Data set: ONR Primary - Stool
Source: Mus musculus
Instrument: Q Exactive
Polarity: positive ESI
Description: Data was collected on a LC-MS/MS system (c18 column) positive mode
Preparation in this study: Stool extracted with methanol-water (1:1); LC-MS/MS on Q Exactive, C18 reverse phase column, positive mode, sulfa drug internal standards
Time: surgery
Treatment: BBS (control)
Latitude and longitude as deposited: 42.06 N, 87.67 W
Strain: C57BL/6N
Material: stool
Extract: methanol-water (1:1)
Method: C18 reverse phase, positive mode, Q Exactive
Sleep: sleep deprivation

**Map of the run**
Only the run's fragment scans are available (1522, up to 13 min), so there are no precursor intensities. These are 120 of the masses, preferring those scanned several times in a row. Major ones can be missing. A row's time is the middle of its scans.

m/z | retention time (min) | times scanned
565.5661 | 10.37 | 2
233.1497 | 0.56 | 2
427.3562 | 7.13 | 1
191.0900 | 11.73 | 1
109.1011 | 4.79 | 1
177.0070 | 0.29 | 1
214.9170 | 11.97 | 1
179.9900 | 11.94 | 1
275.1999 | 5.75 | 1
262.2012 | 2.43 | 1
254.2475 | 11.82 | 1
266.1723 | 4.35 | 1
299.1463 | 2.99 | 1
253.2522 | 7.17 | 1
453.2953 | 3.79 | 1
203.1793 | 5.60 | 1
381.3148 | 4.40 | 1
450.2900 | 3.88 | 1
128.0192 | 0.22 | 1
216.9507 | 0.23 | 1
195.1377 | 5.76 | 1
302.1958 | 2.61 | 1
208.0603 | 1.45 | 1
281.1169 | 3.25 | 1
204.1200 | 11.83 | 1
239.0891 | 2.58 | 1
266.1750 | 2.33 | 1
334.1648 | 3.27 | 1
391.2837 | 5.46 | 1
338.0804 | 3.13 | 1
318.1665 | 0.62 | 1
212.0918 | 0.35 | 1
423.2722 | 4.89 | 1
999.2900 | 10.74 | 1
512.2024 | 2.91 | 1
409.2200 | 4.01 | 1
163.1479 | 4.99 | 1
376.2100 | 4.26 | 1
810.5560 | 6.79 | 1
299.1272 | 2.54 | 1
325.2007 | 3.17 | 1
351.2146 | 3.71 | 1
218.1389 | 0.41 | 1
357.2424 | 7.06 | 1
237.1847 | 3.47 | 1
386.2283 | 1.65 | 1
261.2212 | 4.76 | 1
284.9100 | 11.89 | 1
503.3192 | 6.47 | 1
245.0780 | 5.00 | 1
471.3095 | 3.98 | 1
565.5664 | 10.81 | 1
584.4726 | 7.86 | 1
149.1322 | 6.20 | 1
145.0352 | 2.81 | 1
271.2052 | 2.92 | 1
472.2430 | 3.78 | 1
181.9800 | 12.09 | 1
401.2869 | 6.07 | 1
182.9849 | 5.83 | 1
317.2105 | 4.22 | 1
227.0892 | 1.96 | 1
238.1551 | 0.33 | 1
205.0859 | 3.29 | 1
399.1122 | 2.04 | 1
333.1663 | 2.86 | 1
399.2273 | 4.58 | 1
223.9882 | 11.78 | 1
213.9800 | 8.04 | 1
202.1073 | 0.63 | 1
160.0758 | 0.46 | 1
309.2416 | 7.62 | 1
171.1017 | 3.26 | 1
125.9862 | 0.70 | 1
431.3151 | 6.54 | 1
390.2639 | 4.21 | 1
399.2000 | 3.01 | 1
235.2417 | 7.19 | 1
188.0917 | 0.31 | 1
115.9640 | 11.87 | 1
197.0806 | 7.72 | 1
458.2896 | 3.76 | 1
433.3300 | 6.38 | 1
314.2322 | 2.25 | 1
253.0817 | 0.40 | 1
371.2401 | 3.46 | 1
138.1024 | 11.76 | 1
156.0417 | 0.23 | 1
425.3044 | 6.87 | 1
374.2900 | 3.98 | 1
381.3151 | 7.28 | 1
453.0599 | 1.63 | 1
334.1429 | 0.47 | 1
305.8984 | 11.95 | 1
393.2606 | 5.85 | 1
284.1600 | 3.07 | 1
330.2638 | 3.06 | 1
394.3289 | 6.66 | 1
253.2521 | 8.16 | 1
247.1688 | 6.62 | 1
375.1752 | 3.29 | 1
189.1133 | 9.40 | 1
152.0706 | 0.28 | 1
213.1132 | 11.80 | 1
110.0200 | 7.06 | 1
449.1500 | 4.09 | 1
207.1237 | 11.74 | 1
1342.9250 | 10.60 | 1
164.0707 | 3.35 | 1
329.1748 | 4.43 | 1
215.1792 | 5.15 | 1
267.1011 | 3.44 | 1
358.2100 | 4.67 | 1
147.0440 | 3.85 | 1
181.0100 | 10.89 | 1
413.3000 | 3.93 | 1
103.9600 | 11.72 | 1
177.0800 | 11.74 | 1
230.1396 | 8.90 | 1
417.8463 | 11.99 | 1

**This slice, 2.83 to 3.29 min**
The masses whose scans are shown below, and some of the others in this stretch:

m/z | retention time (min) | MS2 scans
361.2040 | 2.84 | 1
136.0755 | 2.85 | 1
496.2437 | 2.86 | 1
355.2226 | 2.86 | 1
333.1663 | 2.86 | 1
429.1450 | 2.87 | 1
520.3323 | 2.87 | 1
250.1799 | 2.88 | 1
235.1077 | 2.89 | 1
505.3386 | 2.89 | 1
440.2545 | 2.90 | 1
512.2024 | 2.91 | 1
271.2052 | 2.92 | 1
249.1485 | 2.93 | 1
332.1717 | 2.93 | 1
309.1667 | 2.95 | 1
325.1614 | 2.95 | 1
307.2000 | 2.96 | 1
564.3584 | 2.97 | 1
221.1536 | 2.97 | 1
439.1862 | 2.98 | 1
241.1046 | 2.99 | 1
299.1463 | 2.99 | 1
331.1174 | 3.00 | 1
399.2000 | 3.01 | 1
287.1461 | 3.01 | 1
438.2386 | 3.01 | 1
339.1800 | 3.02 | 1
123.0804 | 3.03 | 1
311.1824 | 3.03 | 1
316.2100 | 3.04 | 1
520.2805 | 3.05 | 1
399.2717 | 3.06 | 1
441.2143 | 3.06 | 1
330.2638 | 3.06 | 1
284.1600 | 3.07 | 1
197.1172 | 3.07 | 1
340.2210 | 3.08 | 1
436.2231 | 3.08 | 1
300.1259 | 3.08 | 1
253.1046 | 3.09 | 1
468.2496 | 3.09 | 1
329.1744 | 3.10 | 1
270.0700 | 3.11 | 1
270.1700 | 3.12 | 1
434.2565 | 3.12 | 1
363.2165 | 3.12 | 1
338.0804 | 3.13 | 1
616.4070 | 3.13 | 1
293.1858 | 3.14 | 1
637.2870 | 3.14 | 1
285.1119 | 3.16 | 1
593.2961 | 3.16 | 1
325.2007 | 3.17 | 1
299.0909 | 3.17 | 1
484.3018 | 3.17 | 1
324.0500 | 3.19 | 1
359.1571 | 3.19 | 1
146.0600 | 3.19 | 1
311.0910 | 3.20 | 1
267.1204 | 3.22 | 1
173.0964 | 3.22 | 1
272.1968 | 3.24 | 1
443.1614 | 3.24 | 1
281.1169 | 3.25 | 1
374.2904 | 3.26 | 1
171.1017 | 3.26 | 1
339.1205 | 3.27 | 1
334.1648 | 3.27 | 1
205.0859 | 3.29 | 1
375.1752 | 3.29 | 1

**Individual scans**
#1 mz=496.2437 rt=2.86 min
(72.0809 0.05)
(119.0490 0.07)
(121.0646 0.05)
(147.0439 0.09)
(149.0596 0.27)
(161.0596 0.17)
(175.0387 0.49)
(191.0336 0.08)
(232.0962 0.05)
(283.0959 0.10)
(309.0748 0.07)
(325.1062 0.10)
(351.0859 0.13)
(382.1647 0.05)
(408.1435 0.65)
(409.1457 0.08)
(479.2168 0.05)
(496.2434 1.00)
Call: Likely formula C27H33N3O6 ([M+H]+, ion C27H34N3O6+).
Peak assignments:
  72.0809: C4H10N+
  119.0490: C8H7O+
  121.0646: C8H9O+
  147.0439: C9H7O2+
  149.0596: C9H9O2+
  161.0596: C10H9O2+
  175.0387: C10H7O3+
  191.0336: C10H7O4+
  232.0962: C13H14NO3+
  283.0959: C17H15O4+
  309.0748: C18H13O5+ (C9H21N3O lost)
  325.1062: C19H17O5+ (C8H17N3O lost)
  351.0859: C20H15O6+ (C7H19N3 lost)
  382.1647: C22H24NO5+ (C5H10N2O lost)
  408.1435: C23H22NO6+ (C4H12N2 lost)
  479.2168: C27H31N2O6+ (NH3 lost)
  496.2434: C27H34N3O6+ precursor
Ranked candidates for C27H33N3O6 [M+H]+:
  0.07 COc1ccc2cc1Oc1cc(cc(OC)c1O)C=CC(=O)NCCCCNCCCNC(=O)C=C2
  0.05 COc1cc2ccc1Oc1cc(cc(OC)c1O)C=CC(=O)NCCCCNCCCNC(=O)C=C2 (in silico)
  0.04 COc1c2ccc(c1OC)Oc1cc(ccc1O)C=CC(=O)NCCCNCCCCNC(=O)C=C2
  0.84 not listed

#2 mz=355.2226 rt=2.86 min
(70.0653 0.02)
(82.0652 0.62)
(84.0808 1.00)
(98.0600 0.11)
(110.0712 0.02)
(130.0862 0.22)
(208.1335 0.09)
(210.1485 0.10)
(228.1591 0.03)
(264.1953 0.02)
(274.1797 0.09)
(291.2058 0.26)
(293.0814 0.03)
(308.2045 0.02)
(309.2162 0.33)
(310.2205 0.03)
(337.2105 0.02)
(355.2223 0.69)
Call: Best ion formula, uncertain: C18H31N2O5+. This ion alone may not settle the call.
Peak assignments:
  82.0652: C5H8N+
  84.0808: C5H10N+
  98.0600: C5H8NO+
  130.0862: C6H12NO2+
  208.1335: C12H18NO2+ (C6H13NO3 lost)
  210.1485: C12H20NO2+ (C6H11NO3 lost)
  274.1797: C17H24NO2+
  291.2058: C17H27N2O2+ (CH2O2 + H2O lost)
  309.2162: C17H29N2O3+ (CH2O2 lost)
  355.2223: C18H31N2O5+ precursor

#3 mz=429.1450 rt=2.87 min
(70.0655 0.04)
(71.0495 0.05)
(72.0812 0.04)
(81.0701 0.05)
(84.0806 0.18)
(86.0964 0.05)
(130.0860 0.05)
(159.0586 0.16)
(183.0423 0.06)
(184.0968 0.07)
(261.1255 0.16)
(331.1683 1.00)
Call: Likely formula C15H29N2O8PS ([M+H]+, ion C15H30N2O8PS+).
Peak assignments:
  70.0655: C4H8N+
  71.0495: C4H7O+
  72.0812: C4H10N+
  81.0701: C6H9+
  84.0806: C5H10N+
  86.0964: C5H12N+
  130.0860: C6H12NO2+
  159.0586: C6H11N2OS+
  184.0968: C9H14NO3+
  331.1683: C15H27N2O4S+ (H3PO4 lost)
Ranked candidates for C15H29N2O8PS [M+H]+:
  0.37 butanoyl-4'-phosphopantetheine, CCCC(=O)SCCNC(=O)CCNC(=O)C(O)C(C)(C)COP(=O)(O)O
  0.63 not listed

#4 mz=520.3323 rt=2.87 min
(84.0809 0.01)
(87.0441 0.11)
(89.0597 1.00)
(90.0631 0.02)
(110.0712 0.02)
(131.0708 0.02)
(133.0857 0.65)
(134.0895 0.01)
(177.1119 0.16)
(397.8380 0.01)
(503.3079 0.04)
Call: Putatively undecaethylene glycol (C22H46O12, [M+NH4]+): OCCOCCOCCOCCOCCOCCOCCOCCOCCOCCOCCO. Compound class: Organooxygen compounds.
Peak assignments:
  87.0441: C4H7O2+
  89.0597: C4H9O2+ from *CCOCCO
  131.0708: C6H11O3+
  133.0857: C6H13O3+ from *CCOCCOCCO
  177.1119: C8H17O4+ from *CCOCCOCCOCCO
  503.3079: C22H47O12+ (NH3 lost)

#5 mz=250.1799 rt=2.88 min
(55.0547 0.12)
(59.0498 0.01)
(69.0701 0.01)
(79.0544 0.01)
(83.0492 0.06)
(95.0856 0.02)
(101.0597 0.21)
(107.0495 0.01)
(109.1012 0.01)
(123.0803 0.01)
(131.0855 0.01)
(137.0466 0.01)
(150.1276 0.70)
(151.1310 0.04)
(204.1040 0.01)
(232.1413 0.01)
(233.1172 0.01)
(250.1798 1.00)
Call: The ion is C15H24NO2+.
Peak assignments:
  55.0547: C4H7+ (C11H17NO2 lost)
  83.0492: C5H7O+ (C10H17NO lost)
  101.0597: C5H9O2+ (C10H15N lost)
  150.1276: C10H16N+ (C5H8O2 lost)
  250.1798: C15H24NO2+ precursor

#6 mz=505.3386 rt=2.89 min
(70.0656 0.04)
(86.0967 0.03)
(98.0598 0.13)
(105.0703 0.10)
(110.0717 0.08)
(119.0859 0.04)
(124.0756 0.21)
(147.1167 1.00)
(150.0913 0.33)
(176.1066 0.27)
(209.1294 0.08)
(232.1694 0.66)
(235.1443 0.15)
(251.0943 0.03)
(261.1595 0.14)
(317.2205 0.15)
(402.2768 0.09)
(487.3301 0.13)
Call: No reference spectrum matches. Candidate ion formulas, none certain: C27H45N4O5+ 0.16. Neutral losses: H2O to 487.3301. Fragments with one fitting formula: 150.0913 C9H12NO+, 147.1167 C11H15+, 124.0756 C7H10NO+, 105.0703 C8H9+.

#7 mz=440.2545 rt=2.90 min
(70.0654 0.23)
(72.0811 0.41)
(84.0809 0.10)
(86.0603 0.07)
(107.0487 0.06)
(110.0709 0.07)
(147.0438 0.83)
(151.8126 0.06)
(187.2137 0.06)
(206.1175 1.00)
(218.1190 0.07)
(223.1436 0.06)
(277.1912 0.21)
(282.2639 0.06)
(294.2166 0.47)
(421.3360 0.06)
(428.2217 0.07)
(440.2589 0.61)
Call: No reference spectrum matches. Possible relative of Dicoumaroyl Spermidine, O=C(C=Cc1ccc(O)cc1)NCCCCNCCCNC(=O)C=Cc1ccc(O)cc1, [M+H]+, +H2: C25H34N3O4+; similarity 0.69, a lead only. Candidate ion formulas, none certain: C25H34N3O4+ 0.50. Fragments with one fitting formula: 110.0709 C5H8N3+, 86.0603 C4H8NO+, 84.0809 C5H10N+, 72.0811 C4H10N+, 70.0654 C4H8N+. Commonly read as 70.0654 (proline immonium), though other structures fit.

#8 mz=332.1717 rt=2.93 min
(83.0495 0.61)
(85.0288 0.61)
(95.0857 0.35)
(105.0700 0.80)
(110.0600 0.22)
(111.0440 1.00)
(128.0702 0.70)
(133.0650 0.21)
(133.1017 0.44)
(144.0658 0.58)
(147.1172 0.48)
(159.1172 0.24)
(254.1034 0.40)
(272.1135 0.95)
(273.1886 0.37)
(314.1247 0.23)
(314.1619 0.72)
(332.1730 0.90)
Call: Best formula C16H21N5O3 as [M+H]+; not identified further.
Peak assignments:
  83.0495: C5H7O+
  85.0288: C4H5O2+
  95.0857: C7H11+
  105.0700: C8H9+
  110.0600: C6H8NO+
  111.0440: C6H7O2+
  128.0702: C6H10NO2+
  133.0650: C9H9O+ (C7H13N5O2 lost)
  133.1017: C10H13+ (C6H9N5O3 lost)
  144.0658: C6H10NO3+ (C10H12N4 lost)
  147.1172: C11H15+ (C5H7N5O3 lost)
  159.1172: C12H15+ (C4H7N5O3 lost)
  254.1034: C13H12N5O+
  272.1135: C13H14N5O2+ (C3H8O lost)
  314.1619: C16H20N5O2+ (H2O lost)
  332.1730: C16H22N5O3+ precursor

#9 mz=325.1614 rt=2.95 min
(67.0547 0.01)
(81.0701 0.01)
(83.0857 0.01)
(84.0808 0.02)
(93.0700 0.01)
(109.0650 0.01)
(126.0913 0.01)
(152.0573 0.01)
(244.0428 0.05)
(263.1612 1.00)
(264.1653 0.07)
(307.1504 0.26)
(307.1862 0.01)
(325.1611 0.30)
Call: Likely formula C15H26O6 ([M+Na]+, ion C15H26NaO6+).
Peak assignments:
  263.1612: C14H24NaO3+ (CH2O3 lost)
  307.1504: C15H24NaO5+ (H2O lost)
  325.1611: C15H26NaO6+ precursor

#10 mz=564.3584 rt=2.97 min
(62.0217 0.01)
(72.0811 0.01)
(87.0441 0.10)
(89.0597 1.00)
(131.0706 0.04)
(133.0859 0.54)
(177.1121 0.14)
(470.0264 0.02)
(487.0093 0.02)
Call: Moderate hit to dodecaethylene glycol, OCCOCCOCCOCCOCCOCCOCCOCCOCCOCCOCCOCCO; C24H50O13 as [M+NH4]+. The formula is firmer than the structure. Belongs to Organic oxygen compounds > Organooxygen compounds.
Peak assignments:
  87.0441: C4H7O2+
  89.0597: C4H9O2+
  131.0706: C6H11O3+
  133.0859: C6H13O3+
  177.1121: C8H17O4+

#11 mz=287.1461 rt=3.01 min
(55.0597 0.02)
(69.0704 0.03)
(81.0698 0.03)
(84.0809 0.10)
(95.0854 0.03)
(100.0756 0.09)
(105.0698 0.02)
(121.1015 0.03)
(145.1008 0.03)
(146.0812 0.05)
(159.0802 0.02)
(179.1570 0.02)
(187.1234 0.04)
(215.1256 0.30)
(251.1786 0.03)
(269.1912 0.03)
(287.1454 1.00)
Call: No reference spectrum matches. No formula scored well. Fragments with one fitting formula: 145.1008 C11H13+, 121.1015 C9H13+, 105.0698 C8H9+, 100.0756 C5H10NO+, 95.0854 C7H11+, 84.0809 C5H10N+, 81.0698 C6H9+, 69.0704 C5H9+. Commonly read as 84.0809 (lysine or pipecolate immonium), though other structures fit.

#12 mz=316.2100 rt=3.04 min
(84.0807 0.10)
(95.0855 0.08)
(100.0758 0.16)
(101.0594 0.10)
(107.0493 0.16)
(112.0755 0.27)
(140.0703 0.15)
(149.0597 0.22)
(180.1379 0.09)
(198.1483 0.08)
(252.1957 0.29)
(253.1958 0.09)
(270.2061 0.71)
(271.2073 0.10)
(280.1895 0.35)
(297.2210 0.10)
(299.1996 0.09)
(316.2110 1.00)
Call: Likely formula C16H29NO5 ([M+H]+, ion C16H30NO5+).
Peak assignments:
  84.0807: C5H10N+
  95.0855: C7H11+
  100.0758: C5H10NO+
  101.0594: C5H9O2+
  107.0493: C7H7O+
  112.0755: C6H10NO+
  140.0703: C7H10NO2+ (C9H20O3 lost)
  149.0597: C9H9O2+
  180.1379: C11H18NO+ (C5H12O4 lost)
  198.1483: C11H20NO2+ (C5H10O3 lost)
  252.1957: C15H26NO2+ (CH2O2 + H2O lost)
  270.2061: C15H28NO3+ (CH2O2 lost)
  280.1895: C16H26NO3+ (2 H2O lost)
  316.2110: C16H30NO5+ precursor

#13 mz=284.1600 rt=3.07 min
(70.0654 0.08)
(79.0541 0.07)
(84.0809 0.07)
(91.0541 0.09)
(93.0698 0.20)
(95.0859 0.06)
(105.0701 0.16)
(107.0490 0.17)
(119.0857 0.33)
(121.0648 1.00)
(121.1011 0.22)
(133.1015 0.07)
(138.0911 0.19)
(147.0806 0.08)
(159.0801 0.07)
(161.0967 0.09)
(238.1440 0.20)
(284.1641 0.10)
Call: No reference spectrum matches. Candidate ion formulas, none certain: C13H22N3O4+ 0.64. The first would be C13H21N3O4 as [M+H]+. Under C13H22N3O4+: fragment formulas: 161.0967 C11H13O+, 159.0801 C11H11O+, 147.0806 C10H11O+, 138.0911 C8H12NO+, 133.1015 C10H13+, 121.1011 C9H13+, 121.0648 C8H9O+, 119.0857 C9H11+, 107.0490 C7H7O+, 105.0701 C8H9+, 95.0859 C7H11+, 93.0698 C7H9+, 91.0541 C7H7+, 84.0809 C5H10N+, 79.0541 C6H7+, 70.0654 C4H8N+.

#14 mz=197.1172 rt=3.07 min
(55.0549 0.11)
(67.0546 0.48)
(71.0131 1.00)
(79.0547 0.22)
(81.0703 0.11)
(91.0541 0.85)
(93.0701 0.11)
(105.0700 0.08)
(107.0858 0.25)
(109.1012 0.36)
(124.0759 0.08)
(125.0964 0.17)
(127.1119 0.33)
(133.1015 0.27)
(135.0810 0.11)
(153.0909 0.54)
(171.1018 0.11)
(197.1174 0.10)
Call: The ion is C11H17O3+.
Peak assignments:
  55.0549: C4H7+ (C7H10O3 lost)
  67.0546: C5H7+ (C6H10O3 lost)
  71.0131: C3H3O2+ (C8H14O lost)
  79.0547: C6H7+ (C5H10O3 lost)
  81.0703: C6H9+ (C5H8O3 lost)
  91.0541: C7H7+ (C4H10O3 lost)
  93.0701: C7H9+ (C4H8O3 lost)
  105.0700: C8H9+ (C3H8O3 lost)
  107.0858: C8H11+ (C3H6O3 lost)
  109.1012: C8H13+ (C3H4O3 lost)
  125.0964: C8H13O+ (C3H4O2 lost)
  127.1119: C8H15O+ (C3H2O2 lost)
  133.1015: C10H13+ (CH2O2 + H2O lost)
  135.0810: C9H11O+ (C2H6O2 lost)
  153.0909: C9H13O2+ (C2H4O lost)
  171.1018: C9H15O3+ (C2H2 lost)
  197.1174: C11H17O3+ precursor

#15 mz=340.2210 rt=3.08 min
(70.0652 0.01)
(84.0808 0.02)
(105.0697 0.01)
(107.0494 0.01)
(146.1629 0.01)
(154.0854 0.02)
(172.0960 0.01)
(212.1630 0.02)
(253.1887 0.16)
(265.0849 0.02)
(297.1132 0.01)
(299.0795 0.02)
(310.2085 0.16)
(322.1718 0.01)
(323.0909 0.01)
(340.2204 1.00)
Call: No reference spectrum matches. No formula scored well. Fragments with one fitting formula: 107.0494 C7H7O+, 105.0697 C8H9+, 84.0808 C5H10N+, 70.0652 C4H8N+.

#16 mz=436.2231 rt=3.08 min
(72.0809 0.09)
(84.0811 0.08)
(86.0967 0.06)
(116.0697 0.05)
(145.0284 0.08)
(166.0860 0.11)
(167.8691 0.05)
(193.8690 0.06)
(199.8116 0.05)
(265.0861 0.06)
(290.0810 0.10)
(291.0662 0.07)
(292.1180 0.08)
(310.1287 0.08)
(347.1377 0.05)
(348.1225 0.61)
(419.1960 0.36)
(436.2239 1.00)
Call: Likely formula C25H29N3O4 ([M+H]+, ion C25H30N3O4+).
Peak assignments:
  72.0809: C4H10N+
  84.0811: C5H10N+
  86.0967: C5H12N+
  116.0697: C5H10NO2+
  145.0284: C9H5O2+
  166.0860: C9H12NO2+
  265.0861: C17H13O3+ (C8H17N3O lost)
  290.0810: C18H12NO3+ (C7H18N2O lost)
  291.0662: C18H11O4+ (C7H19N3 lost)
  347.1377: C21H19N2O3+ (C4H11NO lost)
  348.1225: C21H18NO4+ (C4H12N2 lost)
  419.1960: C25H27N2O4+ (NH3 lost)
  436.2239: C25H30N3O4+ precursor
Ranked candidates for C25H29N3O4 [M+H]+:
  0.22 Cadabicine, O=C1C=Cc2ccc(O)c(c2)Oc2ccc(cc2)C=CC(=O)NCCCNCCCCN1
  0.06 O=C1C=Cc2ccc(cc2)Oc2cc(ccc2O)C=CC(=O)NCCCNCCCCN1 (in silico)
  0.72 not listed

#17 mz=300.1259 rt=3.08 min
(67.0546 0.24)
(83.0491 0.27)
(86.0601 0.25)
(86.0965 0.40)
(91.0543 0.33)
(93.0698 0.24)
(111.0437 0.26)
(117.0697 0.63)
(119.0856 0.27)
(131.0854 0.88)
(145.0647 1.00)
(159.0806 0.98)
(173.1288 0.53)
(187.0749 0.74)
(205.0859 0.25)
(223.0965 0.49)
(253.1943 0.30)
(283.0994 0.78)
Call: The ion is C14H22NO4S+.
Peak assignments:
  67.0546: C5H7+
  83.0491: C5H7O+
  91.0543: C7H7+
  93.0698: C7H9+
  111.0437: C6H7O2+ (C8H15NO2S lost)
  117.0697: C9H9+ (C5H13NO4S lost)
  119.0856: C9H11+ (C5H11NO4S lost)
  131.0854: C10H11+ (C4H11NO4S lost)
  145.0647: C10H9O+
  159.0806: C11H11O+
  187.0749: C12H11O2+
  205.0859: C12H13O3+
  223.0965: C12H15O4+ (C2H7NS lost)
  283.0994: C14H19O4S+ (NH3 lost)

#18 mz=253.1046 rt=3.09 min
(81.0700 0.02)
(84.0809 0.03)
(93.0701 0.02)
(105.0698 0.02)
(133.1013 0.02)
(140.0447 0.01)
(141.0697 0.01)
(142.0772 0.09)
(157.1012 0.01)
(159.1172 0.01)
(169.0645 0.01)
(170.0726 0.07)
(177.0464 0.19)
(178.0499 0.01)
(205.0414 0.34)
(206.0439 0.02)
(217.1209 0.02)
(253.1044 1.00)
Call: Best ion formula, uncertain: C11H18NaO5+. This ion alone may not settle the call.

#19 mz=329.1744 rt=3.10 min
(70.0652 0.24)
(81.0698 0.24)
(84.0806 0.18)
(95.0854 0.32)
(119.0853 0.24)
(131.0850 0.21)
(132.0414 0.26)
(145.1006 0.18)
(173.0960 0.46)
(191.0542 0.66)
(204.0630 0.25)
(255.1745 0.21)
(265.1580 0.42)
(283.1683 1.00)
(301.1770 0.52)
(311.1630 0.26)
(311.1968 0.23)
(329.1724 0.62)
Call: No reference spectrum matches. No formula scored well. Neutral losses: H2O to 311.1630, CH2O2 to 283.1683, CH2O2 + H2O to 265.1580, C2H2O3 to 255.1745. Fragments with one fitting formula: 145.1006 C11H13+, 131.0850 C10H11+, 119.0853 C9H11+, 95.0854 C7H11+, 84.0806 C5H10N+, 81.0698 C6H9+, 70.0652 C4H8N+. Commonly read as 84.0806 (lysine or pipecolate immonium), 70.0652 (proline immonium), though other structures fit.

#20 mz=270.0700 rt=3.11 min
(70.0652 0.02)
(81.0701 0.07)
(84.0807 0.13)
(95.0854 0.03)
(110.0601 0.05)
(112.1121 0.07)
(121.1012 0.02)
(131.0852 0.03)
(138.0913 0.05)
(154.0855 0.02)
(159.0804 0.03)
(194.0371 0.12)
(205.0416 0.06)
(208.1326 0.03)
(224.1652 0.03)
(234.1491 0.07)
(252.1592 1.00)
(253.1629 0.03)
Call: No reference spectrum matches. No formula scored well.

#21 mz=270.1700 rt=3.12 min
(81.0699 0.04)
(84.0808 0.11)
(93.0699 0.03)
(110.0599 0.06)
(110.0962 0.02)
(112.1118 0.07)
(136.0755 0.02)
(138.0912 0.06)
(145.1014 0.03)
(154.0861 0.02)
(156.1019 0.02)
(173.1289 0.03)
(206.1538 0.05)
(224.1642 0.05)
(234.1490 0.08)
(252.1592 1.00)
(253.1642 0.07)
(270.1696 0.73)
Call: The ion is C14H24NO4+.
Peak assignments:
  81.0699: C6H9+ (C8H15NO4 lost)
  84.0808: C5H10N+ (C9H14O4 lost)
  110.0599: C6H8NO+ (C8H16O3 lost)
  112.1118: C7H14N+ (C7H10O4 lost)
  138.0912: C8H12NO+ (C6H12O3 lost)
  206.1538: C13H20NO+ (CH2O2 + H2O lost)
  224.1642: C13H22NO2+ (CH2O2 lost)
  234.1490: C14H20NO2+ (2 H2O lost)
  252.1592: C14H22NO3+ (H2O lost)
  270.1696: C14H24NO4+ precursor
Ranked candidates for C14H23NO4 [M+H]+:
  0.14 O=C(O)CCCCCCCC(=O)C=CC=NCCO
  0.03 CCCCCCCC(O)=C1C(=O)C(CCO)N=C1O (in silico)
  0.83 not listed

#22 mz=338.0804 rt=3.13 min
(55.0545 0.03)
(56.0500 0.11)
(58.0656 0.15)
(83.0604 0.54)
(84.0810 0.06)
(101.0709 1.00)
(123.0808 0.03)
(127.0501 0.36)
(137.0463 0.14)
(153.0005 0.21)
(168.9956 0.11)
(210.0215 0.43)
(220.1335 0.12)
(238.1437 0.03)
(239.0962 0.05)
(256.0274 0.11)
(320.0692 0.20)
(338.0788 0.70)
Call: Likely formula C14H15N3O5S ([M+H]+, ion C14H16N3O5S+). Class: Benzothiazines.
Peak assignments:
  56.0500: C3H6N+
  58.0656: C3H8N+
  83.0604: C4H7N2+
  84.0810: C5H10N+
  101.0709: C4H9N2O+
  127.0501: C5H7N2O2+
  137.0463: C7H7NO2+•
  153.0005: C7H5O2S+ (C7H11N3O3 lost)
  168.9956: C7H5O3S+ (C7H11N3O2 lost)
  210.0215: C9H8NO3S+ (C5H8N2O2 lost)
  256.0274: C10H10NO5S+ (C4H6N2 lost)
  320.0692: C14H14N3O4S+ (H2O lost)
  338.0788: C14H16N3O5S+ precursor

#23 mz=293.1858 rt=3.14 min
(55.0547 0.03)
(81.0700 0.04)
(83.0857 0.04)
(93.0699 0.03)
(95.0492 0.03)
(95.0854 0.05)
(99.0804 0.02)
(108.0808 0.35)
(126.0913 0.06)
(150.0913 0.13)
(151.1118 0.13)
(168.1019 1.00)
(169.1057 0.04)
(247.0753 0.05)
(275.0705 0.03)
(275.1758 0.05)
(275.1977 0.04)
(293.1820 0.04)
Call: The ion is C16H25N2O3+.
Peak assignments:
  83.0857: C6H11+
  95.0854: C7H11+ (C9H14N2O3 lost)
  108.0808: C7H10N+ (C9H15NO3 lost)
  126.0913: C7H12NO+ (C9H13NO2 lost)
  150.0913: C9H12NO+ (C7H13NO2 lost)
  151.1118: C10H15O+ (C6H10N2O2 lost)
  168.1019: C9H14NO2+ (C7H11NO lost)
  275.1758: C16H23N2O2+ (H2O lost)

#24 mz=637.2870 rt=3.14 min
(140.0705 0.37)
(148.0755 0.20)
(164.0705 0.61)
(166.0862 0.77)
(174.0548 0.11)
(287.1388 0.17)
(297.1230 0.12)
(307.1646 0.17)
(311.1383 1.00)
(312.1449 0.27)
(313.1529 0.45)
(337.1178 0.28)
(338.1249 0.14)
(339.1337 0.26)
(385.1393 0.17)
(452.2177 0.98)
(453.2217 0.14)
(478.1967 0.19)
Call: Likely formula C33H40N4O9 ([M+H]+, ion C33H41N4O9+).
Peak assignments:
  140.0705: C7H10NO2+
  148.0755: C9H10NO+
  164.0705: C9H10NO2+
  166.0862: C9H12NO2+
  174.0548: C10H8NO2+
  287.1388: C16H19N2O3+
  297.1230: C17H17N2O3+
  307.1646: C16H23N2O4+
  311.1383: C18H19N2O3+
  312.1449: C15H22NO6+
  313.1529: C15H23NO6+•
  337.1178: C19H17N2O4+
  338.1249: C19H18N2O4+•
  339.1337: C19H19N2O4+
  385.1393: C20H21N2O6+
  452.2177: C25H30N3O5+ (C8H11NO4 lost)
  478.1967: C26H28N3O6+ (C7H13NO3 lost)
Ranked candidates for C33H40N4O9 [M+H]+:
  0.06 CC1=C(CCC(=O)O)C(=Cc2[nH]c(CC3NC(=O)C(C(O)CO)=C3C)c(C)c2CCC(=O)O)N=C1C=C1NC(=O)C(C)=C1CCO (in silico)
  0.04 Cc1c(C=O)[nH]c(Cc2[nH]c3c(c2C)C(=O)C(C(=O)O)C3c2[nH]c(CC3NC(=O)C(CO)C3C)c(C)c2CCC(=O)O)c1CCO (in silico)
  0.90 not listed

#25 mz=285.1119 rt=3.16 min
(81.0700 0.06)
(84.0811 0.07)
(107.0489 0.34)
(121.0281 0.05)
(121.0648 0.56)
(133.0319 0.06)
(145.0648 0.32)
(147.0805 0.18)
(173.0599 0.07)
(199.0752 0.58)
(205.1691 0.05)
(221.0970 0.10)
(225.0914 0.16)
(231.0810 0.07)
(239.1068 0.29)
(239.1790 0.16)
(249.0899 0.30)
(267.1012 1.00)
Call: Likely formula C17H16O4 ([M+H]+, ion C17H17O4+).
Peak assignments:
  81.0700: C6H9+
  107.0489: C7H7O+ (C10H10O3 lost)
  121.0281: C7H5O2+ (C10H12O2 lost)
  121.0648: C8H9O+ (C9H8O3 lost)
  145.0648: C10H9O+ (C7H8O3 lost)
  147.0805: C10H11O+ (C7H6O3 lost)
  173.0599: C11H9O2+ (C6H8O2 lost)
  199.0752: C13H11O2+ (C4H6O2 lost)
  221.0970: C16H13O+ (CH2O2 + H2O lost)
  225.0914: C15H13O2+ (C2H4O2 lost)
  231.0810: C17H11O+ (3 H2O lost)
  239.1068: C16H15O2+ (CH2O2 lost)
  249.0899: C17H13O2+ (2 H2O lost)
  267.1012: C17H15O3+ (H2O lost)

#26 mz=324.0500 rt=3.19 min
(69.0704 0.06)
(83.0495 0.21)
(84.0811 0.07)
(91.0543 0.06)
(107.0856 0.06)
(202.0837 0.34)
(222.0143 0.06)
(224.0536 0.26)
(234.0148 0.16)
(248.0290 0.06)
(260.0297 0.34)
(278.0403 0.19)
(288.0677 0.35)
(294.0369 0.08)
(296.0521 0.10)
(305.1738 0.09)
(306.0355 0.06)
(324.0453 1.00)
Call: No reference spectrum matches. No formula scored well. Fragments with one fitting formula: 107.0856 C8H11+, 91.0543 C7H7+, 84.0811 C5H10N+, 83.0495 C5H7O+, 69.0704 C5H9+. Commonly read as 91.0543 (benzyl or tropylium), 84.0811 (lysine or pipecolate immonium), though other structures fit.

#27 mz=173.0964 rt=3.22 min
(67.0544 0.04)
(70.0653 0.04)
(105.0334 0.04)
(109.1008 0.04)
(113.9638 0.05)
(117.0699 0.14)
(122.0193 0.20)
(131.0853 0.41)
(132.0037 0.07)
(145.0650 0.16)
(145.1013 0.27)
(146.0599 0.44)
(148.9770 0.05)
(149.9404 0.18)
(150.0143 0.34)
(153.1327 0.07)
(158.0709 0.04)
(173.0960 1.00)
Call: The ion is C12H13O+.

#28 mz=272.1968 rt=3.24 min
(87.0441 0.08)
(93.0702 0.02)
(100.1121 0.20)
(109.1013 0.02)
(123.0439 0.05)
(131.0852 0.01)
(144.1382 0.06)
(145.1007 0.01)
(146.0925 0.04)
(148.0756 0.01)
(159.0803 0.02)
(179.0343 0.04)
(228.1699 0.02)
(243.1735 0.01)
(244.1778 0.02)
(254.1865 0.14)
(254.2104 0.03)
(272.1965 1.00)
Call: Best ion formula, uncertain: C13H26N3O3+.
Peak assignments:
  87.0441: C4H7O2+ (C9H19N3O lost)
  93.0702: C7H9+ (C6H17N3O3 lost)
  100.1121: C6H14N+ (C7H12N2O3 lost)
  109.1013: C8H13+ (C5H13N3O3 lost)
  123.0439: C7H7O2+
  131.0852: C10H11+
  144.1382: C8H18NO+ (C5H8N2O2 lost)
  145.1007: C11H13+
  146.0925: C5H12N3O2+ (C8H14O lost)
  148.0756: C9H10NO+
  228.1699: C11H22N3O2+ (C2H4O lost)
  254.1865: C13H24N3O2+ (H2O lost)
  272.1965: C13H26N3O3+ precursor

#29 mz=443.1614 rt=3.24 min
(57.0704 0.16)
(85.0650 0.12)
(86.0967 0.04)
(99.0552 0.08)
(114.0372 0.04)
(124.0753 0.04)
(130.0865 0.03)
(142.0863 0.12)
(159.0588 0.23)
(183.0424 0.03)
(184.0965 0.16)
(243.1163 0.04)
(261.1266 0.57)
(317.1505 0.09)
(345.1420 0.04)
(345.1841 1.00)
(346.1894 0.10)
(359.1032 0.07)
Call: Likely formula C16H31N2O8PS ([M+H]+, ion C16H32N2O8PS+). Class: Carboxylic acids and derivatives.
Peak assignments:
  57.0704: C4H9+
  85.0650: C5H9O+
  86.0967: C5H12N+
  99.0552: C4H7N2O+
  142.0863: C7H12NO2+
  159.0588: C6H11N2OS+
  184.0965: C9H14NO3+
  243.1163: C11H19N2O2S+
  261.1266: C11H21N2O3S+ (C5H11O5P lost)
  317.1505: C15H26O5P+ (CH6N2O3S lost)
  345.1420: C11H26N2O8P+ (C5H6S lost)
  345.1841: C16H29N2O4S+ (H3PO4 lost)
  359.1032: C11H24N2O7PS+ (C5H8O lost)

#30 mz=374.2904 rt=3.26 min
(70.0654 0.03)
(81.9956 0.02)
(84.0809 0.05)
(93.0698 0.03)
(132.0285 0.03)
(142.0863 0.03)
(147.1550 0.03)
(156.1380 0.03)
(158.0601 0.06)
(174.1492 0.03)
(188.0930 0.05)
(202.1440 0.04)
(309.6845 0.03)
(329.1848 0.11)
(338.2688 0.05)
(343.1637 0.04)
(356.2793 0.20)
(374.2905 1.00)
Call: Likely formula C20H39NO5 ([M+H]+, ion C20H40NO5+). This scan alone may not settle the call.
Peak assignments:
  70.0654: C4H8N+
  84.0809: C5H10N+
  93.0698: C7H9+
  132.0285: C4H6NO4+
  142.0863: C7H12NO2+
  156.1380: C9H18NO+
  174.1492: C9H20NO2+
  202.1440: C10H20NO3+ (C10H20O2 lost)
  338.2688: C20H36NO3+ (2 H2O lost)
  356.2793: C20H38NO4+ (H2O lost)
  374.2905: C20H40NO5+ precursor
Ranked candidates for C20H39NO5 [M+H]+:
  0.07 CCC1OC(=O)C(C)CC(C)CC(C)(O)CC(C)CN(C)C(O)C1(C)O
  0.06 CC1CN(C)C(C)C(O)C(C)(O)C(C)OC(=O)C(C)CCCC(C)(O)C1
  0.05 CCC1OC(=O)C(C)CC(C)CC(C)(O)CCCN(C)C(C)C(O)C1O
  0.05 CC1CC(C)C(=O)OCC(C)(O)C(O)C(C)N(C)CC(C)CC(C)(O)C1
  0.03 CCC1OC(=O)C(C)CCCC(O)CC(C)CN(C)C(C)C(O)C1(C)O
  0.74 not listed

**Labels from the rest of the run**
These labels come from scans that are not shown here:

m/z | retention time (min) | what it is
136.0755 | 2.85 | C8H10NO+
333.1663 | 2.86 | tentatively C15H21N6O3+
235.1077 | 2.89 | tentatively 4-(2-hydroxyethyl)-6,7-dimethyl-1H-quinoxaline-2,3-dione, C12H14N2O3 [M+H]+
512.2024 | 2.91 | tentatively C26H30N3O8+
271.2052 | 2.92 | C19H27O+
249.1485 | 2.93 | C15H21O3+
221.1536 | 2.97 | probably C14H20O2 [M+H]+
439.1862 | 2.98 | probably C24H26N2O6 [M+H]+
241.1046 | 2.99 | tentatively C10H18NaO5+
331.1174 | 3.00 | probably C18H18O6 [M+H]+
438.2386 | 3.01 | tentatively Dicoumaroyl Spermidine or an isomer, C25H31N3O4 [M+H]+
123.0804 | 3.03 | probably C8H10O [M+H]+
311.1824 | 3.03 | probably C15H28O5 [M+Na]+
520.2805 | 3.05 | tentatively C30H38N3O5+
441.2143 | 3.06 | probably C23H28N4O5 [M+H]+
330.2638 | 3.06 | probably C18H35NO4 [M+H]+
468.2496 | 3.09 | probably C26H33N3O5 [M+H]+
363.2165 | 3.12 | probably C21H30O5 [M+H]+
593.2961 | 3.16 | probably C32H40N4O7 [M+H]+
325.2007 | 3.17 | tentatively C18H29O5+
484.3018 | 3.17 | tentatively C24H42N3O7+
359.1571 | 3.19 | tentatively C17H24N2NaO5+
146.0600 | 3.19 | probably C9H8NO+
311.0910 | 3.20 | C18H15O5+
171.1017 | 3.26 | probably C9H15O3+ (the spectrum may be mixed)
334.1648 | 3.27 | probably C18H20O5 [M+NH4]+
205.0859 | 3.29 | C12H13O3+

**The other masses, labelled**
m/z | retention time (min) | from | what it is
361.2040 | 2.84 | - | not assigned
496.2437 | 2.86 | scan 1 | probably C27H33N3O6 [M+H]+
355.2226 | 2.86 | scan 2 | tentatively C18H31N2O5+
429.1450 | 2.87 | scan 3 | probably C15H29N2O8PS [M+H]+
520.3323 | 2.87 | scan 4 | putatively undecaethylene glycol, C22H46O12 [M+NH4]+, usually a lab contaminant
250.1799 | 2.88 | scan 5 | C15H24NO2+
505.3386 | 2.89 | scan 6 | not assigned
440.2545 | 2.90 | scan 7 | not assigned
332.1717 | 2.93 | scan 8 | probably C16H21N5O3 [M+H]+
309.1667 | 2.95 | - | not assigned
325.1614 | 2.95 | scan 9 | probably C15H26O6 [M+Na]+
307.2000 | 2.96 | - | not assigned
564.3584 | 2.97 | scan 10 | tentatively dodecaethylene glycol or an isomer, C24H50O13 [M+NH4]+, usually a lab contaminant
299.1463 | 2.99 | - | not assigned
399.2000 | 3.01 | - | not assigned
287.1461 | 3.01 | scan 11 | not assigned
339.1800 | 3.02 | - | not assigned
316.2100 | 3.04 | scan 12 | probably C16H29NO5 [M+H]+
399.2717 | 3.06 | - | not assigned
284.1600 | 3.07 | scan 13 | not assigned
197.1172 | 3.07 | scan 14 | C11H17O3+
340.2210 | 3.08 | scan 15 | not assigned
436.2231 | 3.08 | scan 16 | probably C25H29N3O4 [M+H]+
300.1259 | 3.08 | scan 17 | C14H22NO4S+
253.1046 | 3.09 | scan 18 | tentatively C11H18NaO5+
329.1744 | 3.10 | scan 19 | not assigned
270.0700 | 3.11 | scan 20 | not assigned
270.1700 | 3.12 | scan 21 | C14H24NO4+
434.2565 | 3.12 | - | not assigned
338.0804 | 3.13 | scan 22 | probably C14H15N3O5S [M+H]+
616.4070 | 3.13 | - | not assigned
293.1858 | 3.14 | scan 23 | C16H25N2O3+
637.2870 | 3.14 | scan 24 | probably C33H40N4O9 [M+H]+
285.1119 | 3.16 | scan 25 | probably C17H16O4 [M+H]+
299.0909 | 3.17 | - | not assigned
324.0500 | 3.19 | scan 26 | not assigned
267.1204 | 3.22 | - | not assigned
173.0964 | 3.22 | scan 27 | probably C12H13O+
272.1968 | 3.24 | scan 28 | tentatively C13H26N3O3+
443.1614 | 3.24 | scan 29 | probably C16H31N2O8PS [M+H]+
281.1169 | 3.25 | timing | probably [M+H-2H2O]+ of the molecule that gives 334.1648 (C18H20O5)
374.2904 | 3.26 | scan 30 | probably C20H39NO5 [M+H]+
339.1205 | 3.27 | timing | probably [M+Na]+ of the molecule that gives 334.1648 (C18H20O5)
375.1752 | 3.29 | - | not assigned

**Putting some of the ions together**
- At 3.27 min, 3 masses probably come from one molecule, C18H20O5: 334.1648 [M+NH4]+, 339.1205 [M+Na]+ and 281.1169 [M+H-2H2O]+.